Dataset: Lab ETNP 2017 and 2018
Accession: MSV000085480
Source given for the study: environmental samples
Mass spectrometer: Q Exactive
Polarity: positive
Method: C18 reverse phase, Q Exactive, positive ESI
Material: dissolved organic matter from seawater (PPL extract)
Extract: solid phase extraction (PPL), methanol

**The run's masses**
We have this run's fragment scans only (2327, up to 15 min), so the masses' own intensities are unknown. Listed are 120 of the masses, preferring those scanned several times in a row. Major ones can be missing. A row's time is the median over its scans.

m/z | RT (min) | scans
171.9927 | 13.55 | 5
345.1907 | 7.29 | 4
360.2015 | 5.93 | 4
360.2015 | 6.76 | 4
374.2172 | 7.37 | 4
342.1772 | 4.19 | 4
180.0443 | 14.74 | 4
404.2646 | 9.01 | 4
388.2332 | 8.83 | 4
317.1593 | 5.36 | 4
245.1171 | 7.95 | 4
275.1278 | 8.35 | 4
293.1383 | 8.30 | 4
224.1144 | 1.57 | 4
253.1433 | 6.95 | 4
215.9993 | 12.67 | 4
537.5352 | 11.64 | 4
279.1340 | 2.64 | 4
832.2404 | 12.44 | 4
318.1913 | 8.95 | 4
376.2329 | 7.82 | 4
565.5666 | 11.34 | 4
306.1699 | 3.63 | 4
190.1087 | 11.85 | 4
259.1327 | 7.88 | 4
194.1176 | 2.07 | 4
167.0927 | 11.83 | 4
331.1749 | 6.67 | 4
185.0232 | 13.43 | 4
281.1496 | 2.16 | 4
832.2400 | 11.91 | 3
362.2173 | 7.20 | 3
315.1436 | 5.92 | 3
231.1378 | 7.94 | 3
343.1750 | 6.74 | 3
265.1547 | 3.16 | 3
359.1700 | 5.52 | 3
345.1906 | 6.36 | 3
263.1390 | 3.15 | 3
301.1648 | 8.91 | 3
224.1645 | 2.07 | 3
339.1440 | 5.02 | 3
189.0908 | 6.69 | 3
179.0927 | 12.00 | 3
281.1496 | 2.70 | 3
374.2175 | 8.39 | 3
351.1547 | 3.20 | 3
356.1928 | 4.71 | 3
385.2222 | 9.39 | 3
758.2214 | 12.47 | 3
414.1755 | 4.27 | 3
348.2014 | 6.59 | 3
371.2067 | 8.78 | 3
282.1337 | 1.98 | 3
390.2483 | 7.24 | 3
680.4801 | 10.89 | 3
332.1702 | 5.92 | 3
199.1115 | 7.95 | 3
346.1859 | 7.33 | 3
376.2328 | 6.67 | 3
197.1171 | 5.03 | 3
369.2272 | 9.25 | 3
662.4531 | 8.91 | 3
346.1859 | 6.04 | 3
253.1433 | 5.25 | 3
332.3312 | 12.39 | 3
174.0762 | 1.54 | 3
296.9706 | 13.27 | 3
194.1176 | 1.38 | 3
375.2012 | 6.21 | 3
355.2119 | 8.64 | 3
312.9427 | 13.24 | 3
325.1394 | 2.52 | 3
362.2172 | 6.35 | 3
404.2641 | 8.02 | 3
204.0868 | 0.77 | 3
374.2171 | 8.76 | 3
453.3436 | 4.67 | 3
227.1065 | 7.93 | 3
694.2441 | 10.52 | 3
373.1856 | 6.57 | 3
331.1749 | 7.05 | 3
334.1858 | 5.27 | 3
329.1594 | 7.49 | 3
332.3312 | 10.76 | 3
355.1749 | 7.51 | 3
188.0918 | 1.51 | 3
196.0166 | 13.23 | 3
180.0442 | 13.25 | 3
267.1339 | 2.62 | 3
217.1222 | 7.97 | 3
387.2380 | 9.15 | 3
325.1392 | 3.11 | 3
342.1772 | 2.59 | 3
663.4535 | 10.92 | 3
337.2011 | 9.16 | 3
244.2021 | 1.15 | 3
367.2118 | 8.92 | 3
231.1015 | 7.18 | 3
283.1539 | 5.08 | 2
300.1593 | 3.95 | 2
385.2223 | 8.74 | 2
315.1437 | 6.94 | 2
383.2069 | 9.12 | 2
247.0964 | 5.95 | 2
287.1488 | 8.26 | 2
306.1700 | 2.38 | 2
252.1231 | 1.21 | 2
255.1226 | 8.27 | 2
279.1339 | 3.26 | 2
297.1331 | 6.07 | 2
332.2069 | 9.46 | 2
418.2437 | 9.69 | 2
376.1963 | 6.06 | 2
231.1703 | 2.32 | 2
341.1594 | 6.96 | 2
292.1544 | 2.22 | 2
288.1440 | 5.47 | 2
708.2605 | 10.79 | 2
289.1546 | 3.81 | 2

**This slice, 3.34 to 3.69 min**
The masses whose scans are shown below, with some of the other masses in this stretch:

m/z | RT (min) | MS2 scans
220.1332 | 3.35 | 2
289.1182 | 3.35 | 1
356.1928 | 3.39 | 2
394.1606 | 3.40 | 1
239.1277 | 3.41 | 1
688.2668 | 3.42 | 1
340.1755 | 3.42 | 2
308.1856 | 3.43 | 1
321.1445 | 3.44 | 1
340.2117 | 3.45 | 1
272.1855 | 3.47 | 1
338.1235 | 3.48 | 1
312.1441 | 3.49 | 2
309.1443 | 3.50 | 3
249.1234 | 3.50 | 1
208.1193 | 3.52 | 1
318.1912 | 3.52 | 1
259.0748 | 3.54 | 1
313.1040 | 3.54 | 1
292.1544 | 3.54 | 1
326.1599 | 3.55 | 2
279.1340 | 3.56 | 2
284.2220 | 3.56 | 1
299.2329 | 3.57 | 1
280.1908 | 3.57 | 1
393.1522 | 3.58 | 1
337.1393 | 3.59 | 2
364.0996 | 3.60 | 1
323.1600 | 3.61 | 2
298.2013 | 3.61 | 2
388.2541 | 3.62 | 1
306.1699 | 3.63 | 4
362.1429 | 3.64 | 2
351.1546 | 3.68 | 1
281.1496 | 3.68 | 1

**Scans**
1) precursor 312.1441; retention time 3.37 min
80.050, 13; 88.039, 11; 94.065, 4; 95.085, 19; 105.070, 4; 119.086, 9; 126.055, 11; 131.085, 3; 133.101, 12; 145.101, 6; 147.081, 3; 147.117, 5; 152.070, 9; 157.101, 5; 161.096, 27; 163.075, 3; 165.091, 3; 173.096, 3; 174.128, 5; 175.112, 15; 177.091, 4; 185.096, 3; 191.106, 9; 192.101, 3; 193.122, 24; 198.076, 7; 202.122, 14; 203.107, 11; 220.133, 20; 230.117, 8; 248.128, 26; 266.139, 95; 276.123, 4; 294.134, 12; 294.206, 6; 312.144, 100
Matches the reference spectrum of 3-Pyrrolidineacetic acid, 2-carboxy-4-[(1Z,3E,5R)-5-carboxy-1-methyl-1,3-hexadien-1-yl]-, (2S,3S,4S)-. Formula C15H21NO6, ion [M+H]+, structure CC(=CC=CC(C)C(=O)O)C1CNC(C(=O)O)C1CC(=O)O.
Annotated peaks:
80.050 C5H6N+
88.039 C3H6NO2+
94.065 C6H8N+
95.085 C7H11+
105.070 C8H9+
119.086 C9H11+ (C6H11NO6 lost)
126.055 C6H8NO2+ (C9H14O4 lost)
131.085 C10H11+ (C5H11NO6 lost)
133.101 C10H13+ (C5H9NO6 lost)
145.101 C11H13+ (C4H9NO6 lost)
147.081 C10H11O+ (C5H11NO5 lost)
147.117 C11H15+ (C4H7NO6 lost)
152.070 C8H10NO2+ (C7H12O4 lost)
157.101 C12H13+ (C3H9NO6 lost)
161.096 C11H13O+ (C4H9NO5 lost)
163.075 C10H11O2+ (C5H11NO4 lost)
165.091 C10H13O2+ (C5H9NO4 lost)
173.096 C12H13O+ (C3H9NO5 lost)
174.128 C12H16N+ (C3H6O6 lost)
175.112 C12H15O+ (C3H7NO5 lost)
177.091 C11H13O2+ (C4H9NO4 lost)
185.096 C13H13O+
191.106 C12H15O2+ (C3H7NO4 lost)
192.101 C11H14NO2+ (C4H8O4 lost)
193.122 C12H17O2+ (C3H5NO4 lost)
198.076 C9H12NO4+ (C6H10O2 lost)
202.122 C13H16NO+ (C2H6O5 lost)
203.107 C13H15O2+ (C2H7NO4 lost)
220.133 C13H18NO2+ (C2H4O4 lost)
230.117 C14H16NO2+
248.128 C14H18NO3+ (CH2O2 + H2O lost)
266.139 C14H20NO4+ (CH2O2 lost)
276.123 C15H18NO4+ (2 H2O lost)
294.134 C15H20NO5+ (H2O lost)
312.144 C15H22NO6+ precursor

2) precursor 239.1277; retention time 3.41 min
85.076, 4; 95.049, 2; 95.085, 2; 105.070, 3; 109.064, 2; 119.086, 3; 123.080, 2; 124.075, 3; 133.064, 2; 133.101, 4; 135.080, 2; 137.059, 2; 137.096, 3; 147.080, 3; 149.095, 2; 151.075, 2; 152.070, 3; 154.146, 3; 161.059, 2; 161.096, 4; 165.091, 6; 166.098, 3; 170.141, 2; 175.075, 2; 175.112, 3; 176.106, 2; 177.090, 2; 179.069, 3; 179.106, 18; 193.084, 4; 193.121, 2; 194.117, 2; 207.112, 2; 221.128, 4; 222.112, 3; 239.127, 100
The ion is C13H19O4+.
Possible structures for C13H18O4 [M+H]+ (probability):
0.10 7-acetyl-3,3-dimethoxy-5-methylbicyclo[2.2.2]oct-5-en-2-one, COC1(OC)C(=O)C2C=C(C)C1CC2C(C)=O
0.08 COC1(OC)C(=O)C2C=C(C)C1CC2(C)C=O
0.06 7-acetyl-3,3-dimethoxy-1-methylbicyclo[2.2.2]oct-5-en-2-one, COC1(OC)C(=O)C2(C)C=CC1CC2C(C)=O
0.05 Marinopyrone A, COc1c(C)c(C=CC(C)CO)oc(=O)c1C
0.04 7-acetyl-3,3-dimethoxy-6-methylbicyclo[2.2.2]oct-5-en-2-one, COC1(OC)C(=O)C2C(C)=CC1CC2C(C)=O
0.67 not listed
Annotated peaks:
95.049 C6H7O+ (C7H12O3 lost)
95.085 C7H11+ (C6H8O4 lost)
105.070 C8H9+ (C5H10O4 lost)
109.064 C7H9O+ (C6H10O3 lost)
119.086 C9H11+ (C4H8O4 lost)
123.080 C8H11O+ (C5H8O3 lost)
133.064 C9H9O+ (C4H10O3 lost)
133.101 C10H13+ (C3H6O4 lost)
135.080 C9H11O+ (C4H8O3 lost)
137.059 C8H9O2+ (C5H10O2 lost)
137.096 C9H13O+ (C4H6O3 lost)
147.080 C10H11O+ (C3H8O3 lost)
149.095 C10H13O+ (C3H6O3 lost)
151.075 C9H11O2+ (C4H8O2 lost)
161.059 C10H9O2+
161.096 C11H13O+ (C2H6O3 lost)
165.091 C10H13O2+ (C3H6O2 lost)
166.098 C10H14O2+•
175.075 C11H11O2+
175.112 C12H15O+ (CH2O2 + H2O lost)
177.090 C11H13O2+ (C2H6O2 lost)
179.106 C11H15O2+ (C2H4O2 lost)
193.121 C12H17O2+ (CH2O2 lost)
239.127 C13H19O4+ precursor

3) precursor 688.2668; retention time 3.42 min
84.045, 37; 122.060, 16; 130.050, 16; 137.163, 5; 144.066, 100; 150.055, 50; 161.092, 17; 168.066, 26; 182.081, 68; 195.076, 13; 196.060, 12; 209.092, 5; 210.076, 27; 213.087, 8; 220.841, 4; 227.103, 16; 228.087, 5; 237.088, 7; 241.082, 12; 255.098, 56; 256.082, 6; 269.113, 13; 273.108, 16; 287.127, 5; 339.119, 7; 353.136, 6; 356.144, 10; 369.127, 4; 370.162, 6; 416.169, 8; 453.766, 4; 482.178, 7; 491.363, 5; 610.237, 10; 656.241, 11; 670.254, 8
Likely formula C28H41N5O15 ([M+H]+, ion C28H42N5O15+).
Annotated peaks:
84.045 C4H6NO+
122.060 C7H8NO+
130.050 C5H8NO3+
144.066 C6H10NO3+
150.055 C8H8NO2+
161.092 C6H13N2O3+
168.066 C8H10NO3+
182.081 C9H12NO3+
195.076 C9H11N2O3+
196.060 C9H10NO4+
209.092 C10H13N2O3+
210.076 C10H12NO4+
213.087 C9H13N2O4+
227.103 C10H15N2O4+
237.088 C11H13N2O4+
241.082 C10H13N2O5+
255.098 C11H15N2O5+
256.082 C11H14NO6+
269.113 C12H17N2O5+
273.108 C11H17N2O6+
339.119 C15H19N2O7+
370.162 C16H24N3O7+
610.237 C26H36N5O12+ (C2H6O3 lost)
656.241 C27H38N5O14+ (CH4O lost)

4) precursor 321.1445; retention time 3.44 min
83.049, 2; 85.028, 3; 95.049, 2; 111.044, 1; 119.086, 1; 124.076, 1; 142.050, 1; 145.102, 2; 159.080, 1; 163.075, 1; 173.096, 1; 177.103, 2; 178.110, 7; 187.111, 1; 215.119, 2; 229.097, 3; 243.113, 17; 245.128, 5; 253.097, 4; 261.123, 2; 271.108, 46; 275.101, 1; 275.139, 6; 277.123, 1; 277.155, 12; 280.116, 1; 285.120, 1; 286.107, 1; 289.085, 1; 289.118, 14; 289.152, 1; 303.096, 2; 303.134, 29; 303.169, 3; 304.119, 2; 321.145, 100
Likely formula C16H20N2O5 ([M+H]+, ion C16H21N2O5+).
Annotated peaks:
85.028 C4H5O2+
95.049 C6H7O+
178.110 C10H14N2O+•
229.097 C13H13N2O2+ (C3H8O3 lost)
243.113 C14H15N2O2+ (C2H6O3 lost)
245.128 C14H17N2O2+ (C2H4O3 lost)
253.097 C15H13N2O2+
261.123 C14H17N2O3+ (C2H4O2 lost)
271.108 C15H15N2O3+
275.139 C15H19N2O3+ (CH2O2 lost)
277.155 C15H21N2O3+ (CO2 lost)
289.118 C15H17N2O4+ (CH4O lost)
303.134 C16H19N2O4+ (H2O lost)
304.119 C16H18NO5+ (NH3 lost)
321.145 C16H21N2O5+ precursor

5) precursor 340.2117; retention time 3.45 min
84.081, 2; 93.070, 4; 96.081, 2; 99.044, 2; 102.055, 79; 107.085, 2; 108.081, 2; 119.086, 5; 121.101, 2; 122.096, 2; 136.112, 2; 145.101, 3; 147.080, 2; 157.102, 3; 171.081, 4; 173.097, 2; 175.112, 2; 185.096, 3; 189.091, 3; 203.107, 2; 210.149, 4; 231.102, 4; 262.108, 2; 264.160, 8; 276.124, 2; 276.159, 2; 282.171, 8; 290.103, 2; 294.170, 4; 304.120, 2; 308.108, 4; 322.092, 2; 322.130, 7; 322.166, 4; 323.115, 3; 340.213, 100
Tentative composition C18H30NO5+. This ion alone may not settle the call.
Annotated peaks:
93.070 C7H9+
102.055 C4H8NO2+
119.086 C9H11+
157.102 C12H13+
171.081 C12H11O+
185.096 C13H13O+
210.149 C12H20NO2+ (C6H10O3 lost)
264.160 C15H22NO3+ (C3H8O2 lost)
282.171 C15H24NO4+ (C3H6O lost)
294.170 C16H24NO4+ (C2H6O lost)
340.213 C18H30NO5+ precursor

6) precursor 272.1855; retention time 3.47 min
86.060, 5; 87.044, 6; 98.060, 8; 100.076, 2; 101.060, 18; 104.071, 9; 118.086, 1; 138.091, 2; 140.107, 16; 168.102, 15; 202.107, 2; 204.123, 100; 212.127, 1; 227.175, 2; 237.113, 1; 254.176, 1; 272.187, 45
Tentative composition C14H26NO4+.
Annotated peaks:
86.060 C4H8NO+ (C10H18O3 lost)
87.044 C4H7O2+ (C10H19NO2 lost)
98.060 C5H8NO+ (C9H18O3 lost)
101.060 C5H9O2+ (C9H17NO2 lost)
104.071 C4H10NO2+ (C10H16O2 lost)
140.107 C8H14NO+ (C6H12O3 lost)
168.102 C9H14NO2+ (C5H12O2 lost)
204.123 C9H18NO4+ (C5H8 lost)
272.187 C14H26NO4+ precursor

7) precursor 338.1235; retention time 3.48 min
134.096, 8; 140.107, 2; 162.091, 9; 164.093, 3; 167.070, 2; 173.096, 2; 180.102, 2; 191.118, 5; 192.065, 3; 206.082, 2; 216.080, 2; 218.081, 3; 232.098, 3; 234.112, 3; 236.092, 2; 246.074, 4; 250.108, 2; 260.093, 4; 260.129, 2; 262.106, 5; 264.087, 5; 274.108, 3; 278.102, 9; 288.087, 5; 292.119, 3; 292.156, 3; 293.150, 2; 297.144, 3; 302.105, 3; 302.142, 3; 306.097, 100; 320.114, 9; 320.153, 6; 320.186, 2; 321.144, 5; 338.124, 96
The ion is C16H20NO7+.
Annotated peaks:
134.096 C9H12N+
162.091 C10H12NO+ (C6H8O6 lost)
264.087 C13H14NO5+ (C3H6O2 lost)
278.102 C14H16NO5+ (C2H4O2 lost)
288.087 C15H14NO5+
306.097 C15H16NO6+ (CH4O lost)
338.124 C16H20NO7+ precursor

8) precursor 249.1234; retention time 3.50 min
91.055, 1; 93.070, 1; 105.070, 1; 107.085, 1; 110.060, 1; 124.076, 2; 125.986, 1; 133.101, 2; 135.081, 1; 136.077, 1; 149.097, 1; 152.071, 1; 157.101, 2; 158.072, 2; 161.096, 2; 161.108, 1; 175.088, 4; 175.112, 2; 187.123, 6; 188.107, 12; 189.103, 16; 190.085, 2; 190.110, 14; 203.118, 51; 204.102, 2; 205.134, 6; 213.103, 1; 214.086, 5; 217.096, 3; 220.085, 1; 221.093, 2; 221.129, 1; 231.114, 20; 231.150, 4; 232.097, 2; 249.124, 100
The ion is C13H17N2O3+.
Annotated peaks:
175.088 C10H11N2O+ (C3H6O2 lost)
187.123 C12H15N2+ (CH2O3 lost)
188.107 C12H14NO+ (CH3NO2 lost)
189.103 C11H13N2O+ (C2H4O2 lost)
190.110 C11H14N2O+•
203.118 C12H15N2O+ (CH2O2 lost)
205.134 C12H17N2O+ (CO2 lost)
214.086 C13H12NO2+ (H2O + NH3 lost)
231.114 C13H15N2O2+ (H2O lost)
249.124 C13H17N2O3+ precursor

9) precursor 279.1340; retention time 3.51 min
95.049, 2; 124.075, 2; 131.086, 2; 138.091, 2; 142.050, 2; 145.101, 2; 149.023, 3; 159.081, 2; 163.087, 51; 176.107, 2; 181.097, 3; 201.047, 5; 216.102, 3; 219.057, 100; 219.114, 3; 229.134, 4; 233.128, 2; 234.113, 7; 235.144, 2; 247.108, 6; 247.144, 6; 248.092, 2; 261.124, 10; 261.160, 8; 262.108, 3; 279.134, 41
The ion is C14H19N2O4+. A better scan would help confirm this.

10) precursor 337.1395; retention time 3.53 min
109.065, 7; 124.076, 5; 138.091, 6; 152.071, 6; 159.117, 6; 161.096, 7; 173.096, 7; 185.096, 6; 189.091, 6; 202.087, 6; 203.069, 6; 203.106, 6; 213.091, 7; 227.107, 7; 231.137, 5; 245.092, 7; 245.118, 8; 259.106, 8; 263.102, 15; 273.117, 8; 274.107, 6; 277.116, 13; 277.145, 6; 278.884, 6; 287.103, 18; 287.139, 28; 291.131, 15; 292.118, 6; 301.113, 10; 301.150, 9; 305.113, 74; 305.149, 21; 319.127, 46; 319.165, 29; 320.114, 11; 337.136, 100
Mass differences fit NH3 to 320.114, CH4O to 305.113. Fragments with one fitting formula: 159.117 C12H15+, 152.071 C8H10NO2+, 138.091 C8H12NO+, 124.076 C7H10NO+, 109.065 C7H9O+. Formula: undetermined. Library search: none.

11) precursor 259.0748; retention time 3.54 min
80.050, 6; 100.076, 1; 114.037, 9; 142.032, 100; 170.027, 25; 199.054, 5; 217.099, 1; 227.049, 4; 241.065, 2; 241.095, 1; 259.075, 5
Likely formula C10H14N2O4S ([M+H]+, ion C10H15N2O4S+). Class: Carboxylic acids and derivatives.
Annotated peaks:
80.050 C5H6N+ (C5H9NO4S lost)
114.037 C5H8NS+ (C5H7NO4 lost)
142.032 C6H8NOS+ (C4H7NO3 lost)
170.027 C7H8NO2S+ (C3H7NO2 lost)
199.054 C8H11N2O2S+ (C2H4O2 lost)
227.049 C9H11N2O3S+ (CH4O lost)
259.075 C10H15N2O4S+ precursor

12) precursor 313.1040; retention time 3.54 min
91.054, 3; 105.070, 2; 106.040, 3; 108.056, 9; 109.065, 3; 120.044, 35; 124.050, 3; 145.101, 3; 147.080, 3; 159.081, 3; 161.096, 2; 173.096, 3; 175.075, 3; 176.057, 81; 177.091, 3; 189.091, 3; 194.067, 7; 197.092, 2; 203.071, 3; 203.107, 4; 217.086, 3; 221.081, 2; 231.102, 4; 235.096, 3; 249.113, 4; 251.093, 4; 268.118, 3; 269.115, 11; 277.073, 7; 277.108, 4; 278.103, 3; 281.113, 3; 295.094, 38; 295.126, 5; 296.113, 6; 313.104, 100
Tentative: Pteroic acid (C14H12N6O3, [M+H]+), Nc1nc(=O)c2nc(CNc3ccc(C(=O)O)cc3)cnc2[nH]1, or a close isomer.
Annotated peaks:
106.040 C5H4N3+
108.056 C5H6N3+
120.044 C7H6NO+ (C7H7N5O2 lost)
176.057 C7H6N5O+ (C7H7NO2 lost)
194.067 C7H8N5O2+ (C7H5NO lost)
269.115 C13H13N6O+ (CO2 lost)
295.094 C14H11N6O2+ (H2O lost)
313.104 C14H13N6O3+ precursor

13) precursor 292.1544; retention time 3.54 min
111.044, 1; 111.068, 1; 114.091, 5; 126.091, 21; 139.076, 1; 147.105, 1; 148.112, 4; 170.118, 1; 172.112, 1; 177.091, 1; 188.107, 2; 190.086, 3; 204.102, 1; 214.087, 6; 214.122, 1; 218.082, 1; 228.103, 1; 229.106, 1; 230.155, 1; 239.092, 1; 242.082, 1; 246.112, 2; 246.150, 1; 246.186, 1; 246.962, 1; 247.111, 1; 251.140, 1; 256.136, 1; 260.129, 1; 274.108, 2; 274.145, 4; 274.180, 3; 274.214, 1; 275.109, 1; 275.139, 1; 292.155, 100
The ion is C16H22NO4+.
Annotated peaks:
111.044 C6H7O2+ (C10H15NO2 lost)
114.091 C6H12NO+ (C10H10O3 lost)
126.091 C7H12NO+ (C9H10O3 lost)
139.076 C8H11O2+ (C8H11NO2 lost)
148.112 C10H14N+ (C6H8O4 lost)
170.118 C9H16NO2+ (C7H6O2 lost)
172.112 C12H14N+ (C4H8O4 lost)
177.091 C11H13O2+ (C5H9NO2 lost)
188.107 C12H14NO+ (C4H8O3 lost)
190.086 C11H12NO2+ (C5H10O2 lost)
204.102 C12H14NO2+ (C4H8O2 lost)
214.087 C13H12NO2+
214.122 C14H16NO+ (C2H6O3 lost)
246.112 C14H16NO3+ (C2H6O lost)
260.129 C15H18NO3+ (CH4O lost)
274.145 C16H20NO3+ (H2O lost)
292.155 C16H22NO4+ precursor

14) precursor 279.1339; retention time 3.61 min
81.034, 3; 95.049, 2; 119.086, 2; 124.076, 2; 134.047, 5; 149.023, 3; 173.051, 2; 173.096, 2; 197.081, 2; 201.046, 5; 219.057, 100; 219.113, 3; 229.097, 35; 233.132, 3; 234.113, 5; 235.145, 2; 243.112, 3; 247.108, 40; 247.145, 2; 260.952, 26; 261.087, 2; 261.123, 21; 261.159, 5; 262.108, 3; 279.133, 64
The ion is C14H19N2O4+. A better scan would help confirm this.

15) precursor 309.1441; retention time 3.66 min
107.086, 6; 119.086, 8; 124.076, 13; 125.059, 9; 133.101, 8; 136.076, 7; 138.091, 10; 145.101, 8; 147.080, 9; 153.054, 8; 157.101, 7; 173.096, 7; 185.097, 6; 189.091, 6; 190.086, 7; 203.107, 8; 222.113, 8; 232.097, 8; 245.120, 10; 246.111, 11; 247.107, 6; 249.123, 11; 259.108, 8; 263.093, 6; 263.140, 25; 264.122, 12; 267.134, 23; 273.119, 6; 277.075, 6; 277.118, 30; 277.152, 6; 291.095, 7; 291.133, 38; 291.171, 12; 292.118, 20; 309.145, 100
The ion is C15H21N2O5+.
Annotated peaks:
107.086 C8H11+
119.086 C9H11+ (C6H10N2O5 lost)
124.076 C7H10NO+ (C8H11NO4 lost)
125.059 C7H9O2+ (C8H12N2O3 lost)
133.101 C10H13+ (C5H8N2O5 lost)
136.076 C8H10NO+ (C7H11NO4 lost)
138.091 C8H12NO+ (C7H9NO4 lost)
145.101 C11H13+ (C4H8N2O5 lost)
147.080 C10H11O+ (C5H10N2O4 lost)
153.054 C8H9O3+ (C7H12N2O2 lost)
157.101 C12H13+ (C3H8N2O5 lost)
173.096 C12H13O+ (C3H8N2O4 lost)
185.097 C13H13O+ (C2H8N2O4 lost)
189.091 C12H13O2+ (C3H8N2O3 lost)
190.086 C11H12NO2+ (C4H9NO3 lost)
203.107 C13H15O2+ (C2H6N2O3 lost)
222.113 C12H16NO3+ (C3H5NO2 lost)
232.097 C13H14NO3+ (C2H7NO2 lost)
247.107 C13H15N2O3+ (C2H6O2 lost)
249.123 C13H17N2O3+ (C2H4O2 lost)
259.108 C14H15N2O3+
264.122 C14H18NO4+ (CH3NO lost)
267.134 C13H19N2O4+ (C2H2O lost)
277.118 C14H17N2O4+ (CH4O lost)
291.133 C15H19N2O4+ (H2O lost)
292.118 C15H18NO5+ (NH3 lost)
309.145 C15H21N2O5+ precursor

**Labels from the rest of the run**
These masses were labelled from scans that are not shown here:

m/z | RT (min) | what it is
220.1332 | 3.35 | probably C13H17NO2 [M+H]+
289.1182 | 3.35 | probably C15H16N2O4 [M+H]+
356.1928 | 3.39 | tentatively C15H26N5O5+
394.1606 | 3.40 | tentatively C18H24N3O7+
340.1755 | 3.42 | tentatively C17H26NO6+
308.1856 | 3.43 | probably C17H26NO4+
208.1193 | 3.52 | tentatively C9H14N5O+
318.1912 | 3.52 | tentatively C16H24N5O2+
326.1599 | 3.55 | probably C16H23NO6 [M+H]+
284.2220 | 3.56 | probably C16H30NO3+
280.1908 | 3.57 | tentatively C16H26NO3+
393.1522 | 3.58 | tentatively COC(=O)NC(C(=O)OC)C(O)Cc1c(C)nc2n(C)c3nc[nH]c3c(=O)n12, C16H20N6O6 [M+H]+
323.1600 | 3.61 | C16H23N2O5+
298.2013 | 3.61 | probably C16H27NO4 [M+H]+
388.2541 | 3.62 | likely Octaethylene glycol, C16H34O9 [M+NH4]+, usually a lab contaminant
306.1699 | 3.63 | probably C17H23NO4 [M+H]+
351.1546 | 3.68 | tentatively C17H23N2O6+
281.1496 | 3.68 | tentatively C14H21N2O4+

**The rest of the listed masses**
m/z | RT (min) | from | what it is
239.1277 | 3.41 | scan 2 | C13H19O4+
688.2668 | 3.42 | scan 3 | probably C28H41N5O15 [M+H]+
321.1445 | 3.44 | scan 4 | probably C16H20N2O5 [M+H]+
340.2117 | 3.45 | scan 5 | tentatively C18H30NO5+
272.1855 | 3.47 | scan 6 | tentatively C14H26NO4+
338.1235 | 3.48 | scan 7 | C16H20NO7+
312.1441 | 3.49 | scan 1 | putatively 3-Pyrrolidineacetic acid, 2-carboxy-4-[(1Z,3E,5R)-5-carboxy-1-methyl-1,3-hexadien-1-yl]-, (2S,3S,4S)-, C15H21NO6 [M+H]+
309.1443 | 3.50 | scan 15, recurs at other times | C15H21N2O5+ (perhaps background, or a peak's tail)
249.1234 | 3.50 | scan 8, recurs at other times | C13H17N2O3+ (perhaps background, or a peak's tail)
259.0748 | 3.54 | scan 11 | probably C10H14N2O4S [M+H]+
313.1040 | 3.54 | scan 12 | tentatively Pteroic acid or an isomer, C14H12N6O3 [M+H]+
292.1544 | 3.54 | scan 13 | C16H22NO4+
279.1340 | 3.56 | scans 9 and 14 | probably C14H19N2O4+
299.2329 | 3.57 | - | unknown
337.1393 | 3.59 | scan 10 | unknown
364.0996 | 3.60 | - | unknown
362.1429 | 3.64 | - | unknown